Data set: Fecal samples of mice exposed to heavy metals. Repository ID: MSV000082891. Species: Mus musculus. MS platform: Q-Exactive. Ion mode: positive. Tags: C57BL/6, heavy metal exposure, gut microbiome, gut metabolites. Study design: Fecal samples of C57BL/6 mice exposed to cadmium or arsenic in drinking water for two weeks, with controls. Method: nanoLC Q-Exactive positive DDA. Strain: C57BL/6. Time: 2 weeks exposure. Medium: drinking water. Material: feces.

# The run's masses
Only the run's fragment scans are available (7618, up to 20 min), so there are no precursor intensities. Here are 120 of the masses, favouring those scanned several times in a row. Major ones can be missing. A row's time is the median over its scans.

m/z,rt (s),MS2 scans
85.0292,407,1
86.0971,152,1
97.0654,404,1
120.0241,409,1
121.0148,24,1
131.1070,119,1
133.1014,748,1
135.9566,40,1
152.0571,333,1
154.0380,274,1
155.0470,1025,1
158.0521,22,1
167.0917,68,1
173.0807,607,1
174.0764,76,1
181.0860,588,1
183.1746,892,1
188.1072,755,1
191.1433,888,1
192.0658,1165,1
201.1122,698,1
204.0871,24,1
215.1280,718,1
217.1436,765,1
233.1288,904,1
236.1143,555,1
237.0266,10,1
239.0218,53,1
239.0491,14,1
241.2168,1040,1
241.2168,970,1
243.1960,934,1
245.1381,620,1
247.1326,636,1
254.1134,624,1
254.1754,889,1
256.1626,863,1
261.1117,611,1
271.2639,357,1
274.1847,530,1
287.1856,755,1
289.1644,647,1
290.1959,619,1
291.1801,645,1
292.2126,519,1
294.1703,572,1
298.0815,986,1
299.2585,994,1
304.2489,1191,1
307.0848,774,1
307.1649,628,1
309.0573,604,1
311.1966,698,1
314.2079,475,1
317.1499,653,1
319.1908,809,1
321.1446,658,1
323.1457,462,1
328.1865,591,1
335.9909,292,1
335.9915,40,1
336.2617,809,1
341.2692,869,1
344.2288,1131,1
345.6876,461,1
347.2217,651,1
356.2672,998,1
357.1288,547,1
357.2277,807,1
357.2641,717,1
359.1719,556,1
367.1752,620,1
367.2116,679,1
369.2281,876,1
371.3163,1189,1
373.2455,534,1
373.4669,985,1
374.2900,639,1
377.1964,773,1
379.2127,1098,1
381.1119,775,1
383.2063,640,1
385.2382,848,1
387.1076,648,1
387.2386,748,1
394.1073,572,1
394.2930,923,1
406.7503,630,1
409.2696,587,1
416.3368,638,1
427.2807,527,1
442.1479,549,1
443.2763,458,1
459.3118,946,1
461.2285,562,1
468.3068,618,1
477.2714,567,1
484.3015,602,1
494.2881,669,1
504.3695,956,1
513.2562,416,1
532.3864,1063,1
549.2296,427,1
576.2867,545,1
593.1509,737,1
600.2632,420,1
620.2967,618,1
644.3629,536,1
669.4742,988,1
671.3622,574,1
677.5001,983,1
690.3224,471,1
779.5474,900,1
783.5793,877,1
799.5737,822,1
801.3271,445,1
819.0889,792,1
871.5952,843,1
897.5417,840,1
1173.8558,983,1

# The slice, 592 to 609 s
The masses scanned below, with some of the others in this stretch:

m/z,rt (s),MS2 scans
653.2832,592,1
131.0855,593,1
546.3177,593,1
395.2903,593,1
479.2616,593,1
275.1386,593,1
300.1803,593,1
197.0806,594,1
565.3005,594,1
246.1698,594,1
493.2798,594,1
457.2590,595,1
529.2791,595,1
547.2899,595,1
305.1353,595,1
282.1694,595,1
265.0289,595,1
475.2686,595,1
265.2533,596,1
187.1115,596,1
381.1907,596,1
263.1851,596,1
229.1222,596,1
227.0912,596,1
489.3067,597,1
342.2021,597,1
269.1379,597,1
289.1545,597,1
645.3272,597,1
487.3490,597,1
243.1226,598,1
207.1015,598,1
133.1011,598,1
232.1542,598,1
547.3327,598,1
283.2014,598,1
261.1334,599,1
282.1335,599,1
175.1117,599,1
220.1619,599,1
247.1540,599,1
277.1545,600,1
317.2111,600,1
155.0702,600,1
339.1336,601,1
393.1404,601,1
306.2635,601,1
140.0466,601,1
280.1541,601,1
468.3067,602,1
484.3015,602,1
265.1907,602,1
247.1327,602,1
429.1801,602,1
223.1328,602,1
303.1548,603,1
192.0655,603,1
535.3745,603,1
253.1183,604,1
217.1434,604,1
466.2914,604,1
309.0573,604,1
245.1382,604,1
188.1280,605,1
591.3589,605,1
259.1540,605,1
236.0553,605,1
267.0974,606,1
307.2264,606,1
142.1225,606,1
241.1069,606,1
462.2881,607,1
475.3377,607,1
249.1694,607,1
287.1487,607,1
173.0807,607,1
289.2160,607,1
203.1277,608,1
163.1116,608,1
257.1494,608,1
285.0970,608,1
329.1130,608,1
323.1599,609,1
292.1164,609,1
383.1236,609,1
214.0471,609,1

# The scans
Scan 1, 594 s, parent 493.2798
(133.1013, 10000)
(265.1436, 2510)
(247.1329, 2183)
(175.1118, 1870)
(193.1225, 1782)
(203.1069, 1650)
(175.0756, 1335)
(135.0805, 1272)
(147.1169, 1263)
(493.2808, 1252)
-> Best ion formula, uncertain: C27H41O8+. (p = 0.81).
Annotated peaks:
  493.2808 = C27H41O8+ (precursor)
  265.1436 = C15H21O4+
  247.1329 = C15H19O3+
  203.1069 = C13H15O2+
  193.1225 = C12H17O2+
  175.1118 = C12H15O+
  175.0756 = C11H11O2+
  147.1169 = C11H15+
  135.0805 = C9H11O+
  133.1013 = C10H13+

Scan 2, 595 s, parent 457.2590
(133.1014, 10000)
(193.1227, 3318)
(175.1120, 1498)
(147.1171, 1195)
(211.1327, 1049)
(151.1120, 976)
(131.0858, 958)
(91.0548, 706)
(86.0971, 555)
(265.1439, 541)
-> By mass alone: 147.1171 C11H15+, 133.1014 C10H13+, 131.0858 C10H11+, 91.0548 C7H7+, 86.0971 C5H12N+. No formula scored well. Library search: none.

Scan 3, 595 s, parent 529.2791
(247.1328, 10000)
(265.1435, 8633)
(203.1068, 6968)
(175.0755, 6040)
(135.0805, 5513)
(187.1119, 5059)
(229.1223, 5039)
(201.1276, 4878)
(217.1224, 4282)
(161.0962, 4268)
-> Best ion formula, uncertain: C30H41O8+. (p = 0.63).
Annotated peaks:
  265.1435 = C15H21O4+
  247.1328 = C15H19O3+
  229.1223 = C15H17O2+
  217.1224 = C14H17O2+
  203.1068 = C13H15O2+
  201.1276 = C14H17O+
  187.1119 = C13H15O+
  175.0755 = C11H11O2+
  161.0962 = C11H13O+
  135.0805 = C9H11O+

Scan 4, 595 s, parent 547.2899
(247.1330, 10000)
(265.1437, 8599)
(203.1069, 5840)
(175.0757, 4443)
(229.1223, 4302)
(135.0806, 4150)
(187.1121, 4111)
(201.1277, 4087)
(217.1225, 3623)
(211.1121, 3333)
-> Formula candidates: C30H43O9+ 0.58. Top candidate: [M+H]+ of C30H42O9. Assuming C30H43O9+: fragments: 265.1437 C15H21O4+, 247.1330 C15H19O3+, 229.1223 C15H17O2+, 217.1225 C14H17O2+, 211.1121 C15H15O+, 203.1069 C13H15O2+, 201.1277 C14H17O+, 187.1121 C13H15O+, 175.0757 C11H11O2+, 135.0806 C9H11O+. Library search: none.

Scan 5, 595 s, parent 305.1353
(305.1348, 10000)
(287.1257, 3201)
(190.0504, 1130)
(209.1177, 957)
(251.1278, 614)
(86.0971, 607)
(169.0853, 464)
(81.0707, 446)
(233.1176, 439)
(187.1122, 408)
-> Mass differences fit H2O to 287.1257. By mass alone: 86.0971 C5H12N+, 81.0707 C6H9+. Often a marker: 86.0971 (leucine or isoleucine immonium); isomers are possible. No formula scored well. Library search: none.

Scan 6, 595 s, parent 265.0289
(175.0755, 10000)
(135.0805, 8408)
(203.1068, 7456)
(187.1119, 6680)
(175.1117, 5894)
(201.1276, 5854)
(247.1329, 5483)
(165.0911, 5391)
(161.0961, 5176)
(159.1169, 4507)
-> No formula scored well. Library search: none.

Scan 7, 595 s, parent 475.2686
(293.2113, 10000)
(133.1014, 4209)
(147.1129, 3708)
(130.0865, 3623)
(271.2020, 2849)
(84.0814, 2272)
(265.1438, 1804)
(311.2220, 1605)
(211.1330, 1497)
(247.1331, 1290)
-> Best ion formula, uncertain: C28H35N4O3+. This ion alone may not settle the call. (p = 0.60).
Annotated peaks:
  311.2220 = C16H29N3O3+•
  271.2020 = C14H27N2O3+
  265.1438 = C13H19N3O3+•
  211.1330 = C12H19O3+
  147.1129 = C6H15N2O2+
  133.1014 = C10H13+
  130.0865 = C6H12NO2+
  84.0814 = C5H10N+

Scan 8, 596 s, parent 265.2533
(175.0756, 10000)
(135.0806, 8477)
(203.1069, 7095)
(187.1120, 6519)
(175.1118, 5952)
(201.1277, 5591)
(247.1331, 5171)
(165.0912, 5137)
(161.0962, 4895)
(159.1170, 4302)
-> No formula scored well. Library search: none.

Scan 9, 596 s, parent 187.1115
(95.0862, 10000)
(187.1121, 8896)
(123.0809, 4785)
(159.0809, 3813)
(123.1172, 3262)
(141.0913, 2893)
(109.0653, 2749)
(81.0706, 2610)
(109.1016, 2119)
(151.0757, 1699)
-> Best ion formula, uncertain: C13H15O+. (p = 0.85).
Annotated peaks:
  187.1121 = C13H15O+ (precursor)
  159.0809 = C11H11O+ loss of C2H4
  123.0809 = C8H11O+ loss of C5H4
  109.0653 = C7H9O+ loss of C6H6
  95.0862 = C7H11+ loss of C6H4O
  81.0706 = C6H9+

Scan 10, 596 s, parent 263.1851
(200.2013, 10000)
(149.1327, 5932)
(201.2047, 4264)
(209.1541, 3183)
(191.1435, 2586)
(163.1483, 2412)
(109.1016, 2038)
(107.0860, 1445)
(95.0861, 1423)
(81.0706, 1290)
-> Likely formula C13H26O5 ([M+H]+, ion C13H27O5+). (p = 0.74).
Annotated peaks:
  209.1541 = C13H21O2+ loss of 3 H2O
  191.1435 = C13H19O+
  163.1483 = C12H19+
  149.1327 = C11H17+
  109.1016 = C8H13+
  107.0860 = C8H11+
  95.0861 = C7H11+
  81.0706 = C6H9+

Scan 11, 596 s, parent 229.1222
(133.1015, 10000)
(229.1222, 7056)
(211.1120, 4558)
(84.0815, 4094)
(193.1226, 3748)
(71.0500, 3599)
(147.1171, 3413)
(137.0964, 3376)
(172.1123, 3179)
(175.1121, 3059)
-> Mass differences fit H2O to 211.1120. By mass alone: 172.1123 C12H14N+, 147.1171 C11H15+, 133.1015 C10H13+, 84.0815 C5H10N+, 71.0500 C4H7O+. Often a marker: 84.0815 (lysine or pipecolate immonium); isomers are possible. No formula scored well. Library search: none.

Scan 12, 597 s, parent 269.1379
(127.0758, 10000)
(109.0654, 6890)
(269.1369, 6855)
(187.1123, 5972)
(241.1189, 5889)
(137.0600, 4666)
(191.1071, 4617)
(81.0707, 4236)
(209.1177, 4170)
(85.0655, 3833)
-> Mass differences fit C2H4O2 to 209.1177. By mass alone: 109.0654 C7H9O+, 85.0655 C5H9O+, 81.0707 C6H9+. No formula scored well. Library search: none.

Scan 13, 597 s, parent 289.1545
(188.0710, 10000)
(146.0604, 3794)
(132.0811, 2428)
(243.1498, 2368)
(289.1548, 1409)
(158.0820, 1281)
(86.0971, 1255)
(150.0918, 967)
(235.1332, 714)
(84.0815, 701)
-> Level 3: related to the [M+H]+ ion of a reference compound, CC(O)CNC(Cc1c[nH]c2ccccc12)C(=O)O, with +C2H2 (+26.0157 Da). So [M+H]+ of C16H20N2O3. The formula is firmer than the structure.
Annotated peaks:
  289.1548 = C16H21N2O3+ (precursor)
  243.1498 = C15H19N2O+ loss of CH2O2
  188.0710 = C11H10NO2+
  158.0820 = C7H12NO3+
  146.0604 = C9H8NO+
  132.0811 = C9H10N+

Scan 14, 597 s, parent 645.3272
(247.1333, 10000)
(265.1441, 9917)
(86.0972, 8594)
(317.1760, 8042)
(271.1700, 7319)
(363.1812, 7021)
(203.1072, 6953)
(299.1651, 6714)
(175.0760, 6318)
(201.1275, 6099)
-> By mass alone: 86.0972 C5H12N+. Often a marker: 86.0972 (leucine or isoleucine immonium); isomers are possible. No formula scored well. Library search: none.

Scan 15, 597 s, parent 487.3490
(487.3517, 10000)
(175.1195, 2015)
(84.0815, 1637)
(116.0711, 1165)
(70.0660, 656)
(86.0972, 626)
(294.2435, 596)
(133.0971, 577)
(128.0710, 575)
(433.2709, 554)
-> By mass alone: 133.0971 C5H13N2O2+, 116.0711 C5H10NO2+, 86.0972 C5H12N+, 84.0815 C5H10N+, 70.0660 C4H8N+. Often a marker: 86.0972 (leucine or isoleucine immonium), 84.0815 (lysine or pipecolate immonium), 70.0660 (proline immonium); isomers are possible. No formula scored well. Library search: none.

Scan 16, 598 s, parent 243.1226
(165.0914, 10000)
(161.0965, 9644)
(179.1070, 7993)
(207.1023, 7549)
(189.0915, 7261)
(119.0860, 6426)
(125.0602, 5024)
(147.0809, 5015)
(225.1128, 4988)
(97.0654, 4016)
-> Mass differences fit H2O to 225.1128, 2 H2O to 207.1023, 3 H2O to 189.0915, CH2O2 + H2O to 179.1070. By mass alone: 119.0860 C9H11+, 97.0654 C6H9O+. No formula scored well. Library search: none.

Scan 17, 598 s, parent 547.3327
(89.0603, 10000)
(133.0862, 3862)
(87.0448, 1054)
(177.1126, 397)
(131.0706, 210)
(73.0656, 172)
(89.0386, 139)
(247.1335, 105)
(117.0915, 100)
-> [M+H]+ of C24H50O13, probably dodecaethylene glycol, OCCOCCOCCOCCOCCOCCOCCOCCOCCOCCOCCOCCO. (p = 0.84). Likely class: Organooxygen compounds.
Annotated peaks:
  133.0862 = C6H13O3+ from *CCOCCOCCO
  89.0603 = C4H9O2+ from *CCOCCO
  87.0448 = C4H7O2+
Chance of each structure for C24H50O13 [M+H]+:
  dodecaethylene glycol, OCCOCCOCCOCCOCCOCCOCCOCCOCCOCCOCCOCCO, p=84%
  other, p=16%

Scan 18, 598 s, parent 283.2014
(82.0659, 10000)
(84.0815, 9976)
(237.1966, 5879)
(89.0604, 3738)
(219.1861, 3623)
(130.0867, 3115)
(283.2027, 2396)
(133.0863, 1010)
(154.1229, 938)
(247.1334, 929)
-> Best ion formula, uncertain: C15H27N2O3+. (p = 0.89). Likely class: Carboxylic acids and derivatives. A better scan would help confirm this.
Annotated peaks:
  283.2027 = C15H27N2O3+ (precursor)
  237.1966 = C14H25N2O+ loss of CH2O2
  219.1861 = C14H23N2+ loss of CH2O2 + H2O
  154.1229 = C9H16NO+
  130.0867 = C6H12NO2+
  84.0815 = C5H10N+
  82.0659 = C5H8N+

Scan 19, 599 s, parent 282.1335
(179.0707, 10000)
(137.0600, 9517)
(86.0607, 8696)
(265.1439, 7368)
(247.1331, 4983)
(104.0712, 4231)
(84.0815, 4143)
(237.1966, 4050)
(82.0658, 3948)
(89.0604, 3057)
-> Best ion formula, uncertain: C14H20NO5+. (p = 0.63).
Annotated peaks:
  179.0707 = C10H11O3+
  137.0600 = C8H9O2+
  104.0712 = C4H10NO2+
  89.0604 = C4H9O2+
  86.0607 = C4H8NO+
  84.0815 = C5H10N+
  82.0658 = C5H8N+

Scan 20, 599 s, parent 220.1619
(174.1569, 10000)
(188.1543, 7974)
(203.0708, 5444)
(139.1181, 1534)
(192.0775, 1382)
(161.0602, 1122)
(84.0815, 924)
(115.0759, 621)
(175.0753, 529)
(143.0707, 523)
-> Mass differences fit CH2O2 to 174.1569. No formula scored well. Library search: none.

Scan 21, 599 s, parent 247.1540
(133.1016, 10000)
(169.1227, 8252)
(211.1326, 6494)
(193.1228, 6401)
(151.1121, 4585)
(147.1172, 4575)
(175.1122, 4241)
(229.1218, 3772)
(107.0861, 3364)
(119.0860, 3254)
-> Likely formula C12H22O5 ([M+H]+, ion C12H23O5+). (p = 0.78).
Annotated peaks:
  193.1228 = C12H17O2+ loss of 3 H2O
  175.1122 = C12H15O+
  169.1227 = C10H17O2+ loss of C2H6O3
  151.1121 = C10H15O+
  147.1172 = C11H15+
  133.1016 = C10H13+
  119.0860 = C9H11+
  107.0861 = C8H11+

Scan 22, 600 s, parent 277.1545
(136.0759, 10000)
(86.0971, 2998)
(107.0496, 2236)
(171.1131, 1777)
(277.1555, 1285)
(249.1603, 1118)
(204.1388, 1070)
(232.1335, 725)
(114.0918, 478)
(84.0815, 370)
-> Tentative: Cyclo(Tyr-Leu) (C15H20N2O3, [M+H]+), Oc1ccc(CC2NC(=O)C(CC(C)C)NC2=O)cc1, or a close isomer. (Organic acids and derivatives / Carboxylic acids and derivatives).
Annotated peaks:
  277.1555 = C15H21N2O3+ (precursor)
  249.1603 = C14H21N2O2+ loss of CO
  232.1335 = C14H18NO2+ loss of CH3NO
  204.1388 = C13H18NO+ loss of C2H3NO2
  171.1131 = C8H15N2O2+
  136.0759 = C8H10NO+
  114.0918 = C6H12NO+
  107.0496 = C7H7O+
  86.0971 = C5H12N+
  84.0815 = C5H10N+

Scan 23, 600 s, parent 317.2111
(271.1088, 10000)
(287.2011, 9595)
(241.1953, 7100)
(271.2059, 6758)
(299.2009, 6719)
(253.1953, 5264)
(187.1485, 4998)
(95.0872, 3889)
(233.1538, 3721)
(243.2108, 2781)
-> Mass differences fit H2O to 299.2009, CH2O to 287.2011, CH2O2 to 271.2059, CH2O2 + H2O to 253.1953. No formula scored well. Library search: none.

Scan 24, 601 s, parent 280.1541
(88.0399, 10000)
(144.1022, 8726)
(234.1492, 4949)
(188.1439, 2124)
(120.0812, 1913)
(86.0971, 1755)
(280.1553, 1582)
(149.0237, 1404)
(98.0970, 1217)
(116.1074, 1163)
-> Composition C15H22NO4+; not identified further. (p = 1.00). Likely class: Carboxylic acids and derivatives.
Annotated peaks:
  280.1553 = C15H22NO4+ (precursor)
  234.1492 = C14H20NO2+ loss of CH2O2
  188.1439 = C13H18N+ loss of C2H4O4
  149.0237 = C8H5O3+
  144.1022 = C7H14NO2+
  120.0812 = C8H10N+
  116.1074 = C6H14NO+
  98.0970 = C6H12N+
  88.0399 = C3H6NO2+
  86.0971 = C5H12N+

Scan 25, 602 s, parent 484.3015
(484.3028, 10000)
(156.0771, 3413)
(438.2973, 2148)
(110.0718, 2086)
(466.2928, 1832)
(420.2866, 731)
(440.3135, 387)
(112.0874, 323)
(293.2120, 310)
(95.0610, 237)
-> Best ion formula, uncertain: C24H42N3O7+. This ion alone may not settle the call. (p = 0.51).
Annotated peaks:
  484.3028 = C24H42N3O7+ (precursor)
  466.2928 = C24H40N3O6+ loss of H2O
  440.3135 = C23H42N3O5+ loss of CO2
  438.2973 = C23H40N3O5+ loss of CH2O2
  420.2866 = C23H38N3O4+ loss of CH2O2 + H2O
  293.2120 = C18H29O3+
  156.0771 = C6H10N3O2+
  112.0874 = C5H10N3+
  110.0718 = C5H8N3+
  95.0610 = C5H7N2+

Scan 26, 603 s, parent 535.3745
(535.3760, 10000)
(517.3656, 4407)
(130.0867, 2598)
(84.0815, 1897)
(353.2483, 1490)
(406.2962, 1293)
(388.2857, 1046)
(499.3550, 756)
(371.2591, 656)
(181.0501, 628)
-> Likely formula C30H50N2O6 ([M+H]+, ion C30H51N2O6+). (p = 0.82). Likely class: Steroids and steroid derivatives.
Annotated peaks:
  535.3760 = C30H51N2O6+ (precursor)
  517.3656 = C30H49N2O5+ loss of H2O
  499.3550 = C30H47N2O4+ loss of 2 H2O
  406.2962 = C24H40NO4+
  388.2857 = C24H38NO3+
  371.2591 = C24H35O3+
  181.0501 = C9H9O4+
  130.0867 = C6H12NO2+
  84.0815 = C5H10N+

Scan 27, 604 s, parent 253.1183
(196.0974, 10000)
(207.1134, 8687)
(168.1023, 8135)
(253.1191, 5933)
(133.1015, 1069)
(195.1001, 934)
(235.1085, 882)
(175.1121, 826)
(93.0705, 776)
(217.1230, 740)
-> Likely formula C12H16N2O4 ([M+H]+, ion C12H17N2O4+). (p = 0.96). Likely class: Carboxylic acids and derivatives.
Annotated peaks:
  253.1191 = C12H17N2O4+ (precursor)
  235.1085 = C12H15N2O3+ loss of H2O
  207.1134 = C11H15N2O2+ loss of CH2O2
  196.0974 = C10H14NO3+ loss of C2H3NO
  168.1023 = C9H14NO2+ loss of C3H3NO2
  133.1015 = C10H13+
  93.0705 = C7H9+
Chance of each structure for C12H16N2O4 [M+H]+:
  CCCCc1cnc(C(=O)NCC(=O)O)c(O)c1 (in silico), p=11%
  CC(O)CCc1ccc(C(=O)NCC(=O)O)nc1 (in silico), p=3%
  other, p=86%

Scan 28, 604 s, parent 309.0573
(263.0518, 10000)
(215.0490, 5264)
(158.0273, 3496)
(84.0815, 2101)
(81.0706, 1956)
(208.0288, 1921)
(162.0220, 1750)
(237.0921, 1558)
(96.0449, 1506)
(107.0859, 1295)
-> Mass differences fit CH2O2 to 263.0518. By mass alone: 107.0859 C8H11+, 96.0449 C5H6NO+, 84.0815 C5H10N+, 81.0706 C6H9+. Often a marker: 84.0815 (lysine or pipecolate immonium); isomers are possible. Formula candidates: C10H17N2O5S2+ 0.35. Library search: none.

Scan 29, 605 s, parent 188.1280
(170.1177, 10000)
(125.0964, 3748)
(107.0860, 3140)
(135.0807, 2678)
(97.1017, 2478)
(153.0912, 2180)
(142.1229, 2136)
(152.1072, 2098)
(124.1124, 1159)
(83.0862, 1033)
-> Tentatively 9-amino-9-oxononanoic acid, NC(=O)CCCCCCCC(=O)O (C9H17NO3, [M+H]+). (p = 0.53). Likely class: Fatty Acyls.
Annotated peaks:
  170.1177 = C9H16NO2+ loss of H2O
  153.0912 = C9H13O2+ loss of H2O + NH3
  152.1072 = C9H14NO+ loss of 2 H2O
  142.1229 = C8H16NO+ loss of CH2O2
  135.0807 = C9H11O+ loss of 2 H2O + NH3
  125.0964 = C8H13O+ loss of CH5NO2
  124.1124 = C8H14N+ loss of CH2O2 + H2O
  107.0860 = C8H11+
  97.1017 = C7H13+ loss of C2H5NO3
  83.0862 = C6H11+
Chance of each structure for C9H17NO3 [M+H]+:
  9-amino-9-oxononanoic acid, NC(=O)CCCCCCCC(=O)O, p=53%
  8-amino-7-oxononanoic acid, CC(N)C(=O)CCCCCC(=O)O, p=7%
  8-amino-2-methyl-8-oxooctanoic acid, CC(CCCCCC(N)=O)C(=O)O, p=5%
  other, p=35%

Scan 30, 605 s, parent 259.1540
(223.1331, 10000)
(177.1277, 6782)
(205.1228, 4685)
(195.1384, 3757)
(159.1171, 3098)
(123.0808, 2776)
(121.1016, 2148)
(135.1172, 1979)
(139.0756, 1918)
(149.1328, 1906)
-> Best formula C13H22O5 as [M+H]+; not identified further.
Annotated peaks:
  223.1331 = C13H19O3+ loss of 2 H2O
  205.1228 = C13H17O2+ loss of 3 H2O
  195.1384 = C12H19O2+ loss of CH2O2 + H2O
  177.1277 = C12H17O+
  159.1171 = C12H15+
  149.1328 = C11H17+
  139.0756 = C8H11O2+
  135.1172 = C10H15+
  123.0808 = C8H11O+
  121.1016 = C9H13+

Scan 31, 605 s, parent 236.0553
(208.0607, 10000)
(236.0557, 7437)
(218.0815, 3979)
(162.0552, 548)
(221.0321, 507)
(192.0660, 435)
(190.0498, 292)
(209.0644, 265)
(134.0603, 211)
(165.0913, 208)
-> Likely formula C11H9NO5 ([M+H]+, ion C11H10NO5+). (p = 0.98).
Annotated peaks:
  236.0557 = C11H10NO5+ (precursor)
  208.0607 = C10H10NO4+ loss of CO
  192.0660 = C10H10NO3+ loss of CO2
  162.0552 = C9H8NO2+ loss of C2H2O3

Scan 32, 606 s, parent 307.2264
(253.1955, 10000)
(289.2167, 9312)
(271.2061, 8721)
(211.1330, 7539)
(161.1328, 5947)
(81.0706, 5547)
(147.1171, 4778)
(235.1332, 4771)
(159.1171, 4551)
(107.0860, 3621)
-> Mass differences fit H2O to 289.2167, 2 H2O to 271.2061, 3 H2O to 253.1955. By mass alone: 161.1328 C12H17+, 159.1171 C12H15+, 147.1171 C11H15+, 107.0860 C8H11+, 81.0706 C6H9+. No formula scored well. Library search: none.

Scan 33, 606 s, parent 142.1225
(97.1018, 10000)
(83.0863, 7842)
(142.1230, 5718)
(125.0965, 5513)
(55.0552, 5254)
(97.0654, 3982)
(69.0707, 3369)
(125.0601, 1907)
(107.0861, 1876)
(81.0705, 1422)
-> Best ion formula, uncertain: C8H16NO+. (p = 0.81).
Annotated peaks:
  142.1230 = C8H16NO+ (precursor)
  125.0965 = C8H13O+ loss of NH3
  107.0861 = C8H11+ loss of H2O + NH3
  97.1018 = C7H13+ loss of CH3NO
  97.0654 = C6H9O+ loss of C2H7N
  83.0863 = C6H11+ loss of C2H5NO
  81.0705 = C6H9+ loss of C2H7NO
  69.0707 = C5H9+ loss of C3H7NO
  55.0552 = C4H7+ loss of C4H9NO

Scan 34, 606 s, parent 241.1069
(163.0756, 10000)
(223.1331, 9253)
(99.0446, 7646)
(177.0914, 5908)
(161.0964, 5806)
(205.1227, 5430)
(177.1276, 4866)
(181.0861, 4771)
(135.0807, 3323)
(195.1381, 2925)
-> Likely formula C12H16O5 ([M+H]+, ion C12H17O5+). (p = 0.74).
Annotated peaks:
  181.0861 = C10H13O3+ loss of C2H4O2
  177.0914 = C11H13O2+ loss of CH2O2 + H2O
  163.0756 = C10H11O2+ loss of C2H6O3
  161.0964 = C11H13O+ loss of CH4O4
  135.0807 = C9H11O+
  99.0446 = C5H7O2+

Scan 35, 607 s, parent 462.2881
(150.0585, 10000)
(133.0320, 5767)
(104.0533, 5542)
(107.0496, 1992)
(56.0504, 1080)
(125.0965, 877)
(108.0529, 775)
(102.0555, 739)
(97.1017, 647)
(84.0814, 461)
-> Best ion formula, uncertain: C23H44NO6S+. (p = 0.72).
Annotated peaks:
  150.0585 = C5H12NO2S+
  133.0320 = C5H9O2S+
  125.0965 = C8H13O+
  107.0496 = C7H7O+
  104.0533 = C4H10NS+
  102.0555 = C4H8NO2+
  97.1017 = C7H13+
  84.0814 = C5H10N+
  56.0504 = C3H6N+

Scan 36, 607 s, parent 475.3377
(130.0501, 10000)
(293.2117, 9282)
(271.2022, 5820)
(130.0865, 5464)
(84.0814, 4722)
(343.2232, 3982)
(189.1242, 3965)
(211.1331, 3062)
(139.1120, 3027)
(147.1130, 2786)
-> Best ion formula, uncertain: C24H47N2O7+. (p = 0.59).
Annotated peaks:
  343.2232 = C17H31N2O5+
  271.2022 = C14H27N2O3+
  211.1331 = C12H19O3+
  189.1242 = C8H17N2O3+
  147.1130 = C6H15N2O2+
  139.1120 = C9H15O+
  130.0865 = C6H12NO2+
  130.0501 = C5H8NO3+
  84.0814 = C5H10N+

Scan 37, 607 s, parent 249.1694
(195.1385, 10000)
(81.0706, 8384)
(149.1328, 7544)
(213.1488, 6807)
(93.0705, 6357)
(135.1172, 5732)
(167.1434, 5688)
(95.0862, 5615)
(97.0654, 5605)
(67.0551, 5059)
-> Mass differences fit 2 H2O to 213.1488, 3 H2O to 195.1385. By mass alone: 149.1328 C11H17+, 135.1172 C10H15+, 95.0862 C7H11+, 93.0705 C7H9+, 81.0706 C6H9+, 67.0551 C5H7+. No formula scored well. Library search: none.

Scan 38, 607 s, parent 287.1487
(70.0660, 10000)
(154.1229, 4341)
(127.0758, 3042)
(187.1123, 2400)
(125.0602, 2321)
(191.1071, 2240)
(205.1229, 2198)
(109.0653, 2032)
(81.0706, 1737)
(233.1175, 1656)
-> Mass differences fit 3 H2O to 233.1175. By mass alone: 109.0653 C7H9O+, 81.0706 C6H9+, 70.0660 C4H8N+. Often a marker: 70.0660 (proline immonium); isomers are possible. No formula scored well. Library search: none.

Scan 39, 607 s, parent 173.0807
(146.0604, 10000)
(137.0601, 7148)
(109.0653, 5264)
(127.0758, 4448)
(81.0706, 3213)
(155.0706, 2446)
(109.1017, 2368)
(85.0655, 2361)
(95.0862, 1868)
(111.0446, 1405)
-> Composition C8H13O4+; not identified further. May be an in-source fragment. (p = 0.99).
Annotated peaks:
  155.0706 = C8H11O3+ loss of H2O
  137.0601 = C8H9O2+ loss of 2 H2O
  127.0758 = C7H11O2+ loss of CH2O2
  111.0446 = C6H7O2+ loss of C2H6O2
  109.0653 = C7H9O+ loss of CH2O2 + H2O
  95.0862 = C7H11+ loss of CH2O4
  85.0655 = C5H9O+ loss of C3H4O3
  81.0706 = C6H9+ loss of C2H4O4

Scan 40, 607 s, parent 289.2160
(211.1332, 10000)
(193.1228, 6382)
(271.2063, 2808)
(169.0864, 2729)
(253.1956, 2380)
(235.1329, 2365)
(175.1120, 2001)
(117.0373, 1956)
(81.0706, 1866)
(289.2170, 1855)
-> Mass differences fit H2O to 271.2063, 2 H2O to 253.1956. By mass alone: 81.0706 C6H9+. No formula scored well. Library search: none.

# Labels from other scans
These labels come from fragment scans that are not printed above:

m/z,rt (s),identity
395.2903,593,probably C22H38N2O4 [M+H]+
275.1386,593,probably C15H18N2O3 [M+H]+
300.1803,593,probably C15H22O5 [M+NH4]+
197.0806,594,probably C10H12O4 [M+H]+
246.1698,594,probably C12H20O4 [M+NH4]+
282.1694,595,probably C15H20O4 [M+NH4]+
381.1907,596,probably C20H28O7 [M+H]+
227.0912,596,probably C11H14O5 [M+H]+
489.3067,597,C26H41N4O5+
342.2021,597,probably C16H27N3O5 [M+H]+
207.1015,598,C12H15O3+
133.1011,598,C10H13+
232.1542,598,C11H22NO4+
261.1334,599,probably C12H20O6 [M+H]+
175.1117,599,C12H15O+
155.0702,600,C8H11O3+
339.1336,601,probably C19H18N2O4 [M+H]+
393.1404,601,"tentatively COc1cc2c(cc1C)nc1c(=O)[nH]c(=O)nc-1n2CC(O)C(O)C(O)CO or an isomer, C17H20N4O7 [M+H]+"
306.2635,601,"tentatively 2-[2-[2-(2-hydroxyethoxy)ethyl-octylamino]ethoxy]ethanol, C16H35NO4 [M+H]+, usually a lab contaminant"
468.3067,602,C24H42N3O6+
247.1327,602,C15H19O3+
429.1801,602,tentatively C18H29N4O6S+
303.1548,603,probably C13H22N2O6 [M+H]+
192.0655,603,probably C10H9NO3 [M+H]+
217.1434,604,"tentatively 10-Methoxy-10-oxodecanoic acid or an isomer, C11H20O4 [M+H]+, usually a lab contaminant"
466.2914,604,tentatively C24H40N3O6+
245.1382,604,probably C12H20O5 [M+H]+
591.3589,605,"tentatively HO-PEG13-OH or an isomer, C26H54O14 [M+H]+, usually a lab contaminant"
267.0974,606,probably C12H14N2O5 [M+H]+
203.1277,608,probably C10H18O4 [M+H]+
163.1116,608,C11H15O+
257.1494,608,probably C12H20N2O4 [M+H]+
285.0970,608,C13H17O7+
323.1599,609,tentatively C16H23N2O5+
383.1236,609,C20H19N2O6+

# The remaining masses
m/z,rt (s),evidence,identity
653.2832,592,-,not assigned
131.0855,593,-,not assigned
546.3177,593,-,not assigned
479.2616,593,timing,probably [2M+Na]+ of the molecule that gives 246.1698 (C12H20O4)
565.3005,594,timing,probably [2M+H]+ of the molecule that gives 300.1803 (C15H22O5)
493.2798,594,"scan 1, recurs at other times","tentatively C27H41O8+ (perhaps background, or a peak's tail)"
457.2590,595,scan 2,not assigned
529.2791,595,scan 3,tentatively C30H41O8+
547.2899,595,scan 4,not assigned
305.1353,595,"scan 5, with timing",probably [M+Na]+ of the molecule that gives 300.1803 (C15H22O5)
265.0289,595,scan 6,not assigned
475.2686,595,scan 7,tentatively C28H35N4O3+
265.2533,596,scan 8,not assigned
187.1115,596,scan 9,tentatively C13H15O+
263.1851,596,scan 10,probably C13H26O5 [M+H]+
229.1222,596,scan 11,not assigned
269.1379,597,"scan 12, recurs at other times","not assigned (perhaps background, or a peak's tail)"
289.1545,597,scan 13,probably C16H20N2O3 [M+H]+
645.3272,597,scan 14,not assigned
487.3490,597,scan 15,not assigned
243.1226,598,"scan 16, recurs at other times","not assigned (perhaps background, or a peak's tail)"
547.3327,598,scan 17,"likely dodecaethylene glycol, C24H50O13 [M+H]+, usually a lab contaminant"
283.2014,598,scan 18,tentatively C15H27N2O3+
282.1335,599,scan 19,tentatively C14H20NO5+
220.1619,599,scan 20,not assigned
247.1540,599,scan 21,probably C12H22O5 [M+H]+
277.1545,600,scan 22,"tentatively Cyclo(Tyr-Leu) or an isomer, C15H20N2O3 [M+H]+"
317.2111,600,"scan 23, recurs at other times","not assigned (perhaps background, or a peak's tail)"
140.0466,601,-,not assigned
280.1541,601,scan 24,C15H22NO4+
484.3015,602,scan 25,tentatively C24H42N3O7+
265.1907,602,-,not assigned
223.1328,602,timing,probably [M+H-2H2O]+ of the molecule that gives 259.1540 (C13H22O5)
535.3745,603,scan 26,probably C30H50N2O6 [M+H]+
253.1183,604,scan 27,probably C12H16N2O4 [M+H]+
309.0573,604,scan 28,not assigned
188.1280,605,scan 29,"tentatively 9-amino-9-oxononanoic acid, C9H17NO3 [M+H]+"
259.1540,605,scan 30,probably C13H22O5 [M+H]+
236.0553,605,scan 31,probably C11H9NO5 [M+H]+
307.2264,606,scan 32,not assigned
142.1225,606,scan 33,tentatively C8H16NO+
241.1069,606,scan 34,probably C12H16O5 [M+H]+
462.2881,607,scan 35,tentatively C23H44NO6S+
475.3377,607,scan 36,tentatively C24H47N2O7+
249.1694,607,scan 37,not assigned
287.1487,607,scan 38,not assigned
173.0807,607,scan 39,C8H13O4+
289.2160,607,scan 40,not assigned
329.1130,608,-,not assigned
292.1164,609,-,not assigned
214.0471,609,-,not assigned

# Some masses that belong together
- At 593 s, 3 masses probably come from one molecule, C15H22O5: 300.1803 [M+NH4]+, 305.1353 [M+Na]+ and 565.3005 [2M+H]+.
- At 594 s, 2 masses probably come from one molecule, C12H20O4: 246.1698 [M+NH4]+ and 479.2616 [2M+Na]+.
- At 605 s, 2 masses probably come from one molecule, C13H22O5: 259.1540 [M+H]+ and 223.1328 [M+H-2H2O]+.